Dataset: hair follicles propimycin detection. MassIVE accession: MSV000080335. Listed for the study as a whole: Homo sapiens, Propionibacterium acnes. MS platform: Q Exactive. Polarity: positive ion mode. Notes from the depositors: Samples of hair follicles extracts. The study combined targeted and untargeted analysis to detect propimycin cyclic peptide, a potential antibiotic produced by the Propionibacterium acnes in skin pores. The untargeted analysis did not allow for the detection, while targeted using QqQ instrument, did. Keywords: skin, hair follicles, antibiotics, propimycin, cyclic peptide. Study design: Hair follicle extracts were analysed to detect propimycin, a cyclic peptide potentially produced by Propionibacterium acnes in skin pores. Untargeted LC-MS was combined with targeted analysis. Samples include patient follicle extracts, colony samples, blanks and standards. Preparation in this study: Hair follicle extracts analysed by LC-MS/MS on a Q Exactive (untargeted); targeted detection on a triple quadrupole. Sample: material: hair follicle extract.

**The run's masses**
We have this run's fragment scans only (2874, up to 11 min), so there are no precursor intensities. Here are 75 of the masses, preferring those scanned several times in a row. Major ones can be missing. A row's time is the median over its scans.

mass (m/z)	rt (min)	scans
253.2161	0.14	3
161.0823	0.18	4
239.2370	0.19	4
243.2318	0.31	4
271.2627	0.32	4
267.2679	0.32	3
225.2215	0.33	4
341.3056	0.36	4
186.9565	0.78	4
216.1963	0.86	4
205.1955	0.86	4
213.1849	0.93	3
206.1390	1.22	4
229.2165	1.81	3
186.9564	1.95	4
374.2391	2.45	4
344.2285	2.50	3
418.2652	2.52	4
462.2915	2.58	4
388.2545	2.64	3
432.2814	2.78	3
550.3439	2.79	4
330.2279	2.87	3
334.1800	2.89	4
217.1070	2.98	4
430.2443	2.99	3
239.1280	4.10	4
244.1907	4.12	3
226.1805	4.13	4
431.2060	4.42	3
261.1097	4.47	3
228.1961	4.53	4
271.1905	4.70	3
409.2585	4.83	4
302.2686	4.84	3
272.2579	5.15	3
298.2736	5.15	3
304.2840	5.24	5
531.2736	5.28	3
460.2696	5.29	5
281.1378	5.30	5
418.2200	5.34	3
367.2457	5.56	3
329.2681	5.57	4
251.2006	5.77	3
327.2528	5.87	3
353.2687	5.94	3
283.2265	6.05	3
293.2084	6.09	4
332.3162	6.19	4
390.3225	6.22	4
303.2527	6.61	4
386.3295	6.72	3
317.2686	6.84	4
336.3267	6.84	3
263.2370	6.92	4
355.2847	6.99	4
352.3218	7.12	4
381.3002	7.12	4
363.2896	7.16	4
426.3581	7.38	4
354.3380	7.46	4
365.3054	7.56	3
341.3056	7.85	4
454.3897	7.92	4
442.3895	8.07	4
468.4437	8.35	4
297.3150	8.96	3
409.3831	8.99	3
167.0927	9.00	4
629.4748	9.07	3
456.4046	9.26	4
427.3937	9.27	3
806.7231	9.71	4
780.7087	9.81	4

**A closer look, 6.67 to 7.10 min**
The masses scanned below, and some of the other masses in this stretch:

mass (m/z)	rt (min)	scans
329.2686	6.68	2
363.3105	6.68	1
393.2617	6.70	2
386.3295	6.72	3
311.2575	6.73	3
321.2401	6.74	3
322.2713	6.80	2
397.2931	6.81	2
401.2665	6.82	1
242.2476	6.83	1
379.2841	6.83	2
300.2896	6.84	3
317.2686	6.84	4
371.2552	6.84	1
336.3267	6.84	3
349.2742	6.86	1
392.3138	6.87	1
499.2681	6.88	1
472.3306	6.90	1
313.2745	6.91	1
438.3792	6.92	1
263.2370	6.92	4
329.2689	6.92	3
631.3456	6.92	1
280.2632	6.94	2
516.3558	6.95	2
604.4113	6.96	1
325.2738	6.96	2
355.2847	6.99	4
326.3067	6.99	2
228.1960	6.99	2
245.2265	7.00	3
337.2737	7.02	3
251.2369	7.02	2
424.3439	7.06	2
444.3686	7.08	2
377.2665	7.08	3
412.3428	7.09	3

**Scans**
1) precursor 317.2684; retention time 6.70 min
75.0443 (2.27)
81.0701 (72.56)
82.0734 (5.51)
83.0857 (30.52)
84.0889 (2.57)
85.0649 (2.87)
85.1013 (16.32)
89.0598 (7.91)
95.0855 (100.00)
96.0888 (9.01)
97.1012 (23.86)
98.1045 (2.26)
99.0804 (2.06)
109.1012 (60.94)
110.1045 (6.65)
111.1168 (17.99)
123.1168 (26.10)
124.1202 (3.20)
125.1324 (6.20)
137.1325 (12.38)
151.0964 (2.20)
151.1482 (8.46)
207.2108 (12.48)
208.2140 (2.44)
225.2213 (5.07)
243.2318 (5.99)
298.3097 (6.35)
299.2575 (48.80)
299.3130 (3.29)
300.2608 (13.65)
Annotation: [M+H]+ of MG 15:0, C18H36O4. (p = 0.96).
Peak assignments:
299.2575 C18H35O3+ (loss of H2O)
243.2318 C15H31O2+ (loss of C3H6O2)
225.2213 C15H29O+ (loss of C3H8O3)
207.2108 C15H27+
151.1482 C11H19+
137.1325 C10H17+
125.1324 C9H17+
111.1168 C8H15+
109.1012 C8H13+
97.1012 C7H13+
95.0855 C7H11+
85.1013 C6H13+
83.0857 C6H11+
81.0701 C6H9+

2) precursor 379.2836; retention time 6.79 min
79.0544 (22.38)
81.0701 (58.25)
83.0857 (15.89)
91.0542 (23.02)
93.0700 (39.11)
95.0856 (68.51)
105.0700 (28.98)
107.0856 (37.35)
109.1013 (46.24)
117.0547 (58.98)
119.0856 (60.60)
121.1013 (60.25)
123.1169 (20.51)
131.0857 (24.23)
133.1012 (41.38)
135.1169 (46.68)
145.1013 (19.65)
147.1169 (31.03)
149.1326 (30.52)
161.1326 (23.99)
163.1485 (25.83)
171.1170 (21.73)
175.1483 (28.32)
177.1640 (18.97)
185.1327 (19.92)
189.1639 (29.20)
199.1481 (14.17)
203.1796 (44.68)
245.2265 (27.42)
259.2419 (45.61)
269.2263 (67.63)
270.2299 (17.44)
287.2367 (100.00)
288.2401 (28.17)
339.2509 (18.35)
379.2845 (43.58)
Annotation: [M+H]+ of MG 20:4, C23H38O4. (p = 0.93).
Peak assignments:
379.2845 C23H39O4+ (precursor)
287.2367 C20H31O+ (loss of C3H8O3)
269.2263 C20H29+
259.2419 C19H31+
245.2265 C18H29+
203.1796 C15H23+
199.1481 C15H19+
189.1639 C14H21+
185.1327 C14H17+
177.1640 C13H21+
175.1483 C13H19+
171.1170 C13H15+
163.1485 C12H19+
161.1326 C12H17+
147.1169 C11H15+
145.1013 C11H13+
133.1012 C10H13+
131.0857 C10H11+
119.0856 C9H11+
117.0547 C5H9O3+
109.1013 C8H13+
107.0856 C8H11+
105.0700 C8H9+
95.0856 C7H11+
93.0700 C7H9+
91.0542 C7H7+
83.0857 C6H11+
81.0701 C6H9+
79.0544 C6H7+

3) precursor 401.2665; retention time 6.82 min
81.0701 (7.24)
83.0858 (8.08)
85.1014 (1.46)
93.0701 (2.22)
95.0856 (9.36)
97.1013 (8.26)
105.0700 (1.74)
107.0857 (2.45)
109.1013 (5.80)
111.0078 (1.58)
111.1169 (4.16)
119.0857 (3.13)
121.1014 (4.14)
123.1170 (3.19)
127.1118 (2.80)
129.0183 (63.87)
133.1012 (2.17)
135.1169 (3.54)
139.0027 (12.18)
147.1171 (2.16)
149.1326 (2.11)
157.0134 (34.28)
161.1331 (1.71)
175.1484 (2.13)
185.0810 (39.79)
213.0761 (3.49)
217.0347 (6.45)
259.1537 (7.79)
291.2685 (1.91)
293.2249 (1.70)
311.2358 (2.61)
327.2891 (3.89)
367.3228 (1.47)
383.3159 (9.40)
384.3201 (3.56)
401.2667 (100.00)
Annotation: Comes out with scan 2, and together they fit one molecule, C23H38O4, as [M+H]+ there and [M+Na]+ here. Probably MG 20:4, C23H38O4, as [M+Na]+. Another ion of the same compound would help confirm this. (p = 0.83).
Peak assignments:
401.2667 C23H38NaO4+ (precursor)
185.0810 C9H13O4+
129.0183 C5H5O4+
127.1118 C8H15O+
119.0857 C9H11+
111.1169 C8H15+
109.1013 C8H13+
97.1013 C7H13+
95.0856 C7H11+
83.0858 C6H11+
81.0701 C6H9+

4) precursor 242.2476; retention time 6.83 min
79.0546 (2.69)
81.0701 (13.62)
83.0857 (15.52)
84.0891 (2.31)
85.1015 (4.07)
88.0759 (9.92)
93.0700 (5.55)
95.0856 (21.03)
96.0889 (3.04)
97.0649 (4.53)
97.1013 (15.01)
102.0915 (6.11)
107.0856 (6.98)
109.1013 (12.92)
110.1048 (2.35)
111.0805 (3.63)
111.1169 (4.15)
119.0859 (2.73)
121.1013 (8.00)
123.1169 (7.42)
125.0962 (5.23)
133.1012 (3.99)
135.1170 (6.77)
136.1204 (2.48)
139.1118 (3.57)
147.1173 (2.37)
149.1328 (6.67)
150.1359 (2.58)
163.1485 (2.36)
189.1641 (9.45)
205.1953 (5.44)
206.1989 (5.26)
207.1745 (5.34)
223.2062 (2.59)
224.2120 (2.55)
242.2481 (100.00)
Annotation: Best ion formula, uncertain: C15H32NO+. (p = 0.63).
Peak assignments:
242.2481 C15H32NO+ (precursor)
125.0962 C8H13O+
111.1169 C8H15+
111.0805 C7H11O+
109.1013 C8H13+
107.0856 C8H11+
102.0915 C5H12NO+
97.1013 C7H13+
97.0649 C6H9O+
95.0856 C7H11+
93.0700 C7H9+
88.0759 C4H10NO+
85.1015 C6H13+
83.0857 C6H11+
81.0701 C6H9+
79.0546 C6H7+

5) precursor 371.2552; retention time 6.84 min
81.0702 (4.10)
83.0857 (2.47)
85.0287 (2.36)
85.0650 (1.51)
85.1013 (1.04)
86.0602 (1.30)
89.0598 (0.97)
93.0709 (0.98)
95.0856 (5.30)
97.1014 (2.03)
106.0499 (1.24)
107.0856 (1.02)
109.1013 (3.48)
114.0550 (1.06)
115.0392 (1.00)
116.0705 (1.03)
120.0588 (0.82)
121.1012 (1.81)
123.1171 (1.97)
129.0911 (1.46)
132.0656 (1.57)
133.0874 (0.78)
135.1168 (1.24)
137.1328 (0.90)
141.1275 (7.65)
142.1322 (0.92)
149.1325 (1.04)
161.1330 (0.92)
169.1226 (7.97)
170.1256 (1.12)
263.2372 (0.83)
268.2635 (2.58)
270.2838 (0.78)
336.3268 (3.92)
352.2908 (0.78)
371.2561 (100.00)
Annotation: The ion is C22H36NaO3+. Another ion of the same compound would help confirm this. (p = 0.95).
Peak assignments:
371.2561 C22H36NaO3+ (precursor)
263.2372 C18H31O+
169.1226 C10H17O2+
161.1330 C12H17+
141.1275 C9H17O+
137.1328 C10H17+
129.0911 C7H13O2+
115.0392 C5H7O3+
109.1013 C8H13+
107.0856 C8H11+
97.1014 C7H13+
95.0856 C7H11+
85.1013 C6H13+
85.0650 C5H9O+
85.0287 C4H5O2+
83.0857 C6H11+
81.0702 C6H9+

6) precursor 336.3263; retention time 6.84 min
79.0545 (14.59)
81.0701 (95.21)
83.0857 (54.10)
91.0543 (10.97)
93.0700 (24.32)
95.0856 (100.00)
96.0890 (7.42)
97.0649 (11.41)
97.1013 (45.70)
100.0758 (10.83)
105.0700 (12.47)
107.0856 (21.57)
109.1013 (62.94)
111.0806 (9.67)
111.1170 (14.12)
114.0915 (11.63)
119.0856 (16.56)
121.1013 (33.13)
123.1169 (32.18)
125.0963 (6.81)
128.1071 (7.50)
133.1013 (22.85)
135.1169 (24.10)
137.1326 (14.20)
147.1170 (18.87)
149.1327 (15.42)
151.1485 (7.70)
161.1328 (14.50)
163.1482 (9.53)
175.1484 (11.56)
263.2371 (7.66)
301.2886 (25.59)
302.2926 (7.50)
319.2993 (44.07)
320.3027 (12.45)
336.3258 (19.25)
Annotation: The ion is C22H42NO+. (p = 0.99).
Peak assignments:
336.3258 C22H42NO+ (precursor)
319.2993 C22H39O+ (loss of NH3)
301.2886 C22H37+ (loss of H2O + NH3)
263.2371 C18H31O+ (loss of C4H11N)
175.1484 C13H19+
163.1482 C12H19+
161.1328 C12H17+
151.1485 C11H19+
147.1170 C11H15+
137.1326 C10H17+
133.1013 C10H13+
128.1071 C7H14NO+
125.0963 C8H13O+
119.0856 C9H11+
114.0915 C6H12NO+
111.1170 C8H15+
111.0806 C7H11O+
109.1013 C8H13+
107.0856 C8H11+
105.0700 C8H9+
100.0758 C5H10NO+
97.1013 C7H13+
97.0649 C6H9O+
95.0856 C7H11+
93.0700 C7H9+
91.0543 C7H7+
83.0857 C6H11+
81.0701 C6H9+
79.0545 C6H7+

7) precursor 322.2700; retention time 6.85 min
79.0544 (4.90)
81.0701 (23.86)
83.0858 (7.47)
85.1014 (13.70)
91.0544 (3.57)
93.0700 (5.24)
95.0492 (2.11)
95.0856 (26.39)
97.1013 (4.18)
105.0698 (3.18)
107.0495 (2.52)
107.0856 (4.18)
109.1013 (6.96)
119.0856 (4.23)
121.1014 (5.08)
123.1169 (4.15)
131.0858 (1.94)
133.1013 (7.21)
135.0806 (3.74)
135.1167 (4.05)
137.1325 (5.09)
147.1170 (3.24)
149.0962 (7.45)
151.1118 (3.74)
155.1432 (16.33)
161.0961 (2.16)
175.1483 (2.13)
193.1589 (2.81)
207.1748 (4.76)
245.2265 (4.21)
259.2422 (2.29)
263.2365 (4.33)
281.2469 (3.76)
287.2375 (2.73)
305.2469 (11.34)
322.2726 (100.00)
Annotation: Best ion formula, uncertain: C18H37NNaO2+. Another ion of the same compound would help confirm this. (p = 0.70).
Peak assignments:
322.2726 C18H37NNaO2+ (precursor)
305.2469 C18H34NaO2+ (loss of NH3)
281.2469 C18H33O2+
263.2365 C18H31O+
245.2265 C18H29+
175.1483 C13H19+
155.1432 C10H19O+
151.1118 C10H15O+
147.1170 C11H15+
137.1325 C10H17+
133.1013 C10H13+
119.0856 C9H11+
109.1013 C8H13+
107.0856 C8H11+
105.0698 C8H9+
97.1013 C7H13+
95.0856 C7H11+
95.0492 C6H7O+
93.0700 C7H9+
91.0544 C7H7+
85.1014 C6H13+
83.0858 C6H11+
81.0701 C6H9+
79.0544 C6H7+

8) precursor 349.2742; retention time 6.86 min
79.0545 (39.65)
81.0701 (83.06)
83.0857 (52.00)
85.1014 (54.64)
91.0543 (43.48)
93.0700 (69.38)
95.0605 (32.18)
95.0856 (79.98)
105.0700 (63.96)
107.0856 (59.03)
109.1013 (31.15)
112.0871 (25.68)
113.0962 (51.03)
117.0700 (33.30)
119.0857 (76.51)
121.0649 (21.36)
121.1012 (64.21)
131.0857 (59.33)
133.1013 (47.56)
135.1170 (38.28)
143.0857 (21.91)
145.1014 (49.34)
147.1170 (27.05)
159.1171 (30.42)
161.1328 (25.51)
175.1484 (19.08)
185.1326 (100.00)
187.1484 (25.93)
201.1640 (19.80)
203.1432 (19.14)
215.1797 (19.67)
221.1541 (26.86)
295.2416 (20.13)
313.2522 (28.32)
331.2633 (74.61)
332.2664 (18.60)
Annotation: The ion is C22H37O3+. (p = 0.97).
Peak assignments:
331.2633 C22H35O2+ (loss of H2O)
313.2522 C22H33O+ (loss of 2 H2O)
295.2416 C22H31+ (loss of 3 H2O)
221.1541 C14H21O2+
215.1797 C16H23+
203.1432 C14H19O+
201.1640 C15H21+
187.1484 C14H19+
185.1326 C14H17+
175.1484 C13H19+
161.1328 C12H17+
159.1171 C12H15+
147.1170 C11H15+
145.1014 C11H13+
143.0857 C11H11+
133.1013 C10H13+
131.0857 C10H11+
121.0649 C8H9O+
119.0857 C9H11+
117.0700 C9H9+
113.0962 C7H13O+
109.1013 C8H13+
107.0856 C8H11+
105.0700 C8H9+
95.0856 C7H11+
93.0700 C7H9+
91.0543 C7H7+
85.1014 C6H13+
83.0857 C6H11+
81.0701 C6H9+
79.0545 C6H7+

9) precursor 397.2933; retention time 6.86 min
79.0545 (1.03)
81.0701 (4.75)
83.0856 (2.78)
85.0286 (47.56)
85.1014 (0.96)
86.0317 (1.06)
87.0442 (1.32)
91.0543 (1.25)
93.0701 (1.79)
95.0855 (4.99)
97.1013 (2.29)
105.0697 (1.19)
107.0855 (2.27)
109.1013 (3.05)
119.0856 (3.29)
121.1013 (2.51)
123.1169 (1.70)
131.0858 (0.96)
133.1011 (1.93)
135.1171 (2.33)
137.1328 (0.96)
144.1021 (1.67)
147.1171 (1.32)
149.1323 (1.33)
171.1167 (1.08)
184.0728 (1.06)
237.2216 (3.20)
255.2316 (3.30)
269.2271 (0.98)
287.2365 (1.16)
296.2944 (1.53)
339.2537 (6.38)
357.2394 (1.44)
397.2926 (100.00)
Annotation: By mass alone: 119.0856 C9H11+, 109.1013 C8H13+, 95.0855 C7H11+, 85.0286 C4H5O2+, 83.0856 C6H11+, 81.0701 C6H9+. Ranked ion formulas (unconfirmed): C23H41O5+ 0.34. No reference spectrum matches.

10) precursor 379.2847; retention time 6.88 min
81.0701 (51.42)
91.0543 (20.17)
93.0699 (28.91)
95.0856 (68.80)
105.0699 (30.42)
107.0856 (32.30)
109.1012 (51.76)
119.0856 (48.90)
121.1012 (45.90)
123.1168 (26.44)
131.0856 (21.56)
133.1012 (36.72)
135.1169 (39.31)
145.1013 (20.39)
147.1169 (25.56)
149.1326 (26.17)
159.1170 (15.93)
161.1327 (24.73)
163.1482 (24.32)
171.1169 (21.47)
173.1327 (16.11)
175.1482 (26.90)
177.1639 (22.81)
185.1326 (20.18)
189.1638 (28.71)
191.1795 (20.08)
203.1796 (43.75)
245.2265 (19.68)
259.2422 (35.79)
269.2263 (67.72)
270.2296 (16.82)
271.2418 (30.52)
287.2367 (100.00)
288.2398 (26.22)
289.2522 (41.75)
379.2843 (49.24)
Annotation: Likely formula C23H38O4 ([M+H]+, ion C23H39O4+). (p = 0.95).
Peak assignments:
379.2843 C23H39O4+ (precursor)
289.2522 C20H33O+ (loss of C3H6O3)
287.2367 C20H31O+ (loss of C3H8O3)
271.2418 C20H31+
269.2263 C20H29+
259.2422 C19H31+
245.2265 C18H29+
203.1796 C15H23+
191.1795 C14H23+
189.1638 C14H21+
185.1326 C14H17+
177.1639 C13H21+
175.1482 C13H19+
173.1327 C13H17+
171.1169 C13H15+
163.1482 C12H19+
161.1327 C12H17+
159.1170 C12H15+
147.1169 C11H15+
145.1013 C11H13+
133.1012 C10H13+
131.0856 C10H11+
119.0856 C9H11+
109.1012 C8H13+
107.0856 C8H11+
105.0699 C8H9+
95.0856 C7H11+
93.0699 C7H9+
91.0543 C7H7+
81.0701 C6H9+

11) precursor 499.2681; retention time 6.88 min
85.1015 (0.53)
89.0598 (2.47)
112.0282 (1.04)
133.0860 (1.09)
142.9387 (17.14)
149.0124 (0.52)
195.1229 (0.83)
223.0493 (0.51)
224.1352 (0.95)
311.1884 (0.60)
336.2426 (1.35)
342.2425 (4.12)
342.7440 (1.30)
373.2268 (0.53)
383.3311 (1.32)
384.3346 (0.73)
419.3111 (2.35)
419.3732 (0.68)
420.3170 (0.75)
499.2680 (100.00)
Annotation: Precursor loses SO3 to 419.3111. By mass alone: 89.0598 C4H9O2+. No confident formula. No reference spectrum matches.

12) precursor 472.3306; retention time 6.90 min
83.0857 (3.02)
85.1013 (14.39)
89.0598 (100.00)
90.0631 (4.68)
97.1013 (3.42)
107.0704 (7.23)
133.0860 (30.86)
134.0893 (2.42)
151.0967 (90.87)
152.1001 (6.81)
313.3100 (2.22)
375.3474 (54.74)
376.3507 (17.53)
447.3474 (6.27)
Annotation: Tentatively 2-[2-(2-hexadecoxyethoxy)ethoxy]ethyl hydrogen sulfate, CCCCCCCCCCCCCCCCOCCOCCOCCOS(=O)(=O)O or a related isomer (C22H46O7S, [M+NH4]+). (p = 0.65).
Peak assignments:
375.3474 C22H47O4+ (loss of H3NO3S)
151.0967 C6H15O4+
133.0860 C6H13O3+
107.0704 C4H11O3+
89.0598 C4H9O2+
85.1013 C6H13+

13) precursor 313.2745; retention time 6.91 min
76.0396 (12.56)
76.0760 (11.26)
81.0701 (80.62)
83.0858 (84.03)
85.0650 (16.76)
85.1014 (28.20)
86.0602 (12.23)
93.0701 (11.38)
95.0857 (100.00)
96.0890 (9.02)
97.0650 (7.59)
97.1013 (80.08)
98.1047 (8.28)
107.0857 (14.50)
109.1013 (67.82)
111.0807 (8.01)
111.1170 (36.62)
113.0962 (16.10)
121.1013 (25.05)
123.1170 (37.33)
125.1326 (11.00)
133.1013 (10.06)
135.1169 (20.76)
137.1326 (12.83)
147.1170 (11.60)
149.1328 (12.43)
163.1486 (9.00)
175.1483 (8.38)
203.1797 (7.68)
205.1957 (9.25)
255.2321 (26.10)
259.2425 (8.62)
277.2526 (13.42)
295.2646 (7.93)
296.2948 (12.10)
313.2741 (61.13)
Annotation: Likely formula C19H36O3 ([M+H]+, ion C19H37O3+). (p = 0.77).
Peak assignments:
313.2741 C19H37O3+ (precursor)
295.2646 C19H35O2+ (loss of H2O)
277.2526 C19H33O+ (loss of 2 H2O)
259.2425 C19H31+ (loss of 3 H2O)
255.2321 C16H31O2+ (loss of C3H6O)
163.1486 C12H19+
147.1170 C11H15+
137.1326 C10H17+
133.1013 C10H13+
125.1326 C9H17+
113.0962 C7H13O+
111.1170 C8H15+
111.0807 C7H11O+
109.1013 C8H13+
107.0857 C8H11+
97.1013 C7H13+
97.0650 C6H9O+
95.0857 C7H11+
93.0701 C7H9+
85.1014 C6H13+
85.0650 C5H9O+
83.0858 C6H11+
81.0701 C6H9+

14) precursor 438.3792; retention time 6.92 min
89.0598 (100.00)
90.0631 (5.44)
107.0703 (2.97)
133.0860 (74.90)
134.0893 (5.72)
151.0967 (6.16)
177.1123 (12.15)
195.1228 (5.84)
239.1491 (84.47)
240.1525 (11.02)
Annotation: Likely formula C23H48O6 ([M+NH4]+, ion C23H52NO6+). (p = 0.90).
Candidates for C23H48O6 [M+NH4]+, with the chance of each:
2-[2-[2-[2-(2-tridecoxyethoxy)ethoxy]ethoxy]ethoxy]ethanol, CCCCCCCCCCCCCOCCOCCOCCOCCOCCO, p=13%
CCCCCCCCCCCC(C)OCCOCCOCCOCCOCCO (in silico), p=8%
CCCCCCCC(CCCCC)OCCOCCOCCOCCOCCO, p=3%
none of these, p=76%
Peak assignments:
239.1491 C10H23O6+
195.1228 C8H19O5+
151.0967 C6H15O4+

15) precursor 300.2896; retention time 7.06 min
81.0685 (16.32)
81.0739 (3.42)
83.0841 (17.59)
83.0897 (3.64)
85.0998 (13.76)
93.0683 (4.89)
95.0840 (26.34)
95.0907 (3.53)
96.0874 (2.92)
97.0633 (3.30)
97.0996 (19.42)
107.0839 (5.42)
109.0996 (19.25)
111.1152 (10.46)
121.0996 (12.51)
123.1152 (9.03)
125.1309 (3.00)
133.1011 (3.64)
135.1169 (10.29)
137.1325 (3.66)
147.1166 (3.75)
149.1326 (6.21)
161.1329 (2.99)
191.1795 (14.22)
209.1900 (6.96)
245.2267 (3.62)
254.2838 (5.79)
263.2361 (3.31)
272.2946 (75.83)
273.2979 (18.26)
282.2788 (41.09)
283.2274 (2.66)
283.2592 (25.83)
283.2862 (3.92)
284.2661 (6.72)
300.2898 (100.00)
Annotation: The ion is C18H38NO2+. A better scan would help confirm this.

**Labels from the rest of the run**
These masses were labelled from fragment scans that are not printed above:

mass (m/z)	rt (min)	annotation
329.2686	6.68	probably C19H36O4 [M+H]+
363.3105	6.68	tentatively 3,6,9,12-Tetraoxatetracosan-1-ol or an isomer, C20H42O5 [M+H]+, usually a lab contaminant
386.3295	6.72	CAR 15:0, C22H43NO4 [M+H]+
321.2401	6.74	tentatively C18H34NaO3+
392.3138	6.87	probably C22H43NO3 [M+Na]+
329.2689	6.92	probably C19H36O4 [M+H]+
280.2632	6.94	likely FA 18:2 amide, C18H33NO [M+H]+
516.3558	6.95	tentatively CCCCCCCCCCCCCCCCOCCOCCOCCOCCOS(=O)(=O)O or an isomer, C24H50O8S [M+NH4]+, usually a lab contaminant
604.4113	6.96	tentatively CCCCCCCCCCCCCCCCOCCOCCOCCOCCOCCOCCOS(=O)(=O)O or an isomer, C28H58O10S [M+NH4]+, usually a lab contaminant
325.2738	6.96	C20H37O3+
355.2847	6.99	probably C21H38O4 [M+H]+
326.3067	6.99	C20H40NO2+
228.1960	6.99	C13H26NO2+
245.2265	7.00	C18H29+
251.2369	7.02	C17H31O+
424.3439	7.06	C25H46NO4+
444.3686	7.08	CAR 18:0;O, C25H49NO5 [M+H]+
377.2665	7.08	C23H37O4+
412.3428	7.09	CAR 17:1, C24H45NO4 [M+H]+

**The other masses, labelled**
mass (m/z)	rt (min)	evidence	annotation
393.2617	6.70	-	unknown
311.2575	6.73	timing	probably [M+H-H2O]+ of the molecule that gives 329.2686 (C19H36O4)
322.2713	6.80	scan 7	tentatively C18H37NNaO2+
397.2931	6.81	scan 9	unknown
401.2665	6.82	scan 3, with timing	probably [M+Na]+ of the molecule that gives 379.2841 (MG 20:4)
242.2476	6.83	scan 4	tentatively C15H32NO+
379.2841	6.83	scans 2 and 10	MG 20:4, C23H38O4 [M+H]+
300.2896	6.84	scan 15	probably C18H38NO2+
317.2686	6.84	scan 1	MG 15:0, C18H36O4 [M+H]+
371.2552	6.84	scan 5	probably C22H36NaO3+
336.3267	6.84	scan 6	C22H42NO+
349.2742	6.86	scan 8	C22H37O3+
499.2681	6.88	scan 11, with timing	probably [M+2Na-H]+ of the molecule that gives 472.3306 (C22H46O7S), usually a lab contaminant
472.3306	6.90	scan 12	tentatively 2-[2-(2-hexadecoxyethoxy)ethoxy]ethyl hydrogen sulfate or an isomer, C22H46O7S [M+NH4]+, usually a lab contaminant
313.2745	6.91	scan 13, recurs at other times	probably C19H36O3 [M+H]+ (perhaps background, or a peak's tail)
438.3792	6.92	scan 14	probably C23H48O6 [M+NH4]+, in a PEG-type series, so probably a contaminant
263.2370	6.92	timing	probably [M+H-NH3]+ of the molecule that gives 280.2632 (likely FA 18:2 amide)
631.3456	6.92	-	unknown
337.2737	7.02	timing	probably [M+H-H2O]+ of the molecule that gives 355.2847 (C21H38O4)

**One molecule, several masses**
- At 6.68 min, 2 masses probably come from one molecule, C19H36O4: 329.2686 [M+H]+ and 311.2575 [M+H-H2O]+.
- At 6.83 min, 2 masses probably come from one molecule, MG 20:4 (C23H38O4): 379.2841 [M+H]+ and 401.2665 [M+Na]+.
- At 6.90 min, 2 masses probably come from one molecule, tentatively 2-[2-(2-hexadecoxyethoxy)ethoxy]ethyl hydrogen sulfate or an isomer (C22H46O7S), usually a lab contaminant: 472.3306 [M+NH4]+ and 499.2681 [M+2Na-H]+.
- At 6.94 min, 2 masses probably come from one molecule, likely FA 18:2 amide (C18H33NO): 280.2632 [M+H]+ and 263.2370 [M+H-NH3]+.
- At 6.99 min, 2 masses probably come from one molecule, C21H38O4: 355.2847 [M+H]+ and 337.2737 [M+H-H2O]+.